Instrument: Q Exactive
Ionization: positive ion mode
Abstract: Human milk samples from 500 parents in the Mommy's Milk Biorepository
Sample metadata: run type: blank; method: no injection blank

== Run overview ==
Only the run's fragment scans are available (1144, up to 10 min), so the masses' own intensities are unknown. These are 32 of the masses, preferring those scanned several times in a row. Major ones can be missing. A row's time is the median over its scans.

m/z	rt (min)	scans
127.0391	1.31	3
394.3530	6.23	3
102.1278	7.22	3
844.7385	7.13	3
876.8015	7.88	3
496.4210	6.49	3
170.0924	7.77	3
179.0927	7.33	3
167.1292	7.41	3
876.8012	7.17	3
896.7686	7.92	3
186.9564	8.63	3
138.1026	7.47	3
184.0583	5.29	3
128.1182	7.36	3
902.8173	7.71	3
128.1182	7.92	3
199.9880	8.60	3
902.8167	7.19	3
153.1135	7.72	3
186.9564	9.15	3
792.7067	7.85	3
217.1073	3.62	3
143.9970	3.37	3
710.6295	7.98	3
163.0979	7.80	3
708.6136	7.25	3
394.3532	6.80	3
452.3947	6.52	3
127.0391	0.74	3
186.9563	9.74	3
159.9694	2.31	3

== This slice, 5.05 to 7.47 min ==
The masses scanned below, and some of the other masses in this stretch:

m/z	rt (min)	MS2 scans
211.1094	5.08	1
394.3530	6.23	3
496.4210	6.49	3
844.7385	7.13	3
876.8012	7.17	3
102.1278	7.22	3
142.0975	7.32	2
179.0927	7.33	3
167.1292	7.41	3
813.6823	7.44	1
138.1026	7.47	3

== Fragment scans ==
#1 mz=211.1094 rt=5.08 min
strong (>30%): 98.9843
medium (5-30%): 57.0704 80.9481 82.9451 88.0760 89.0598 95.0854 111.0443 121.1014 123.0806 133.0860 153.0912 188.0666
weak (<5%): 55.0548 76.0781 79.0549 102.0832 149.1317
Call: Ion C8H20O4P+, likely [M+H]+ of C8H19O4P; structure open. Likely class: Organic phosphoric acids and derivatives.
Peaks:
- 123.0806: C8H11O+
- 98.9843: H4O4P+ (loss of C8H16)
- 95.0854: C7H11+
- 79.0549: C6H7+
- 57.0704: C4H9+ (loss of C4H11O4P)
- 55.0548: C4H7+

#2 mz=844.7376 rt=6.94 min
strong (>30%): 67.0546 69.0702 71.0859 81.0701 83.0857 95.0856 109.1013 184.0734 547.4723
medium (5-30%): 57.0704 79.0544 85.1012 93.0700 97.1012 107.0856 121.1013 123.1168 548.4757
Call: C53H98NO6+ fits the precursor's mass; [M+NH4]+ of C53H94O6. Structure not assigned.
Peaks:
- 547.4723: C35H63O4+
- 123.1168: C9H15+
- 121.1013: C9H13+
- 109.1013: C8H13+
- 107.0856: C8H11+
- 97.1012: C7H13+
- 95.0856: C7H11+
- 93.0700: C7H9+
- 85.1012: C6H13+
- 83.0857: C6H11+
- 81.0701: C6H9+
- 79.0544: C6H7+
- 71.0859: C5H11+
- 69.0702: C5H9+
- 67.0546: C5H7+
- 57.0704: C4H9+

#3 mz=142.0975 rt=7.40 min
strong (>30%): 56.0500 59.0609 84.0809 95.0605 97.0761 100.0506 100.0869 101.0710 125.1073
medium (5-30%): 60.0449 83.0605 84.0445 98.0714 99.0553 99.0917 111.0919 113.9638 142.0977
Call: The ion is C6H12N3O+.
Peaks:
- 142.0977: C6H12N3O+ (precursor)
- 101.0710: C4H9N2O+ (loss of C2H3N)
- 100.0869: C4H10N3+ (loss of C2H2O)
- 100.0506: C3H6N3O+ (loss of C3H6)
- 99.0917: C5H11N2+ (loss of HNCO)
- 99.0553: C4H7N2O+ (loss of C2H5N)
- 98.0714: C4H8N3+ (loss of C2H4O)
- 97.0761: C5H9N2+ (loss of CH3NO)
- 95.0605: C5H7N2+ (loss of CH5NO)
- 84.0809: C5H10N+ (loss of CH2N2O)
- 84.0445: C4H6NO+ (loss of C2H6N2)
- 83.0605: C4H7N2+ (loss of C2H5NO)
- 60.0449: C2H6NO+ (loss of C4H6N2)
- 59.0609: C2H7N2+ (loss of C4H5NO)
- 56.0500: C3H6N+ (loss of C3H6N2O)

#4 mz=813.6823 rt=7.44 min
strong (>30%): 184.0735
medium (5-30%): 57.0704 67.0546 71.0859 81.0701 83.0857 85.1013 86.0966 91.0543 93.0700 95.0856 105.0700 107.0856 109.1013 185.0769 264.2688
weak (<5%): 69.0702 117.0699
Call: Level 3: SM 42:2;O2 | C47H93N2O6P | [M+H]+.
Peaks:
- 264.2688: C18H34N+
- 184.0735: C5H15NO4P+
- 117.0699: C9H9+
- 109.1013: C8H13+
- 107.0856: C8H11+
- 105.0700: C8H9+
- 95.0856: C7H11+
- 93.0700: C7H9+
- 91.0543: C7H7+
- 86.0966: C5H12N+
- 85.1013: C6H13+
- 83.0857: C6H11+
- 81.0701: C6H9+
- 71.0859: C5H11+
- 69.0702: C5H9+
- 67.0546: C5H7+
- 57.0704: C4H9+

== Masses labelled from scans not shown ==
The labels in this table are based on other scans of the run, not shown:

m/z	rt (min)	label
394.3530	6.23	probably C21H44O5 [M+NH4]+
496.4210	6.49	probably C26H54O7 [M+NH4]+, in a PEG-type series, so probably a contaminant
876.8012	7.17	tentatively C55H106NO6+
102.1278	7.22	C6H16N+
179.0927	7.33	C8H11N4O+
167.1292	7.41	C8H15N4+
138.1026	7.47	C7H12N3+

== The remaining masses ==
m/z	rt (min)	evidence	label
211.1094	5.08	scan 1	probably C8H19O4P [M+H]+
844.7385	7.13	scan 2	probably C53H94O6 [M+NH4]+
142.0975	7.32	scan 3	C6H12N3O+
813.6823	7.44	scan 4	SM 42:2;O2, C47H93N2O6P [M+H]+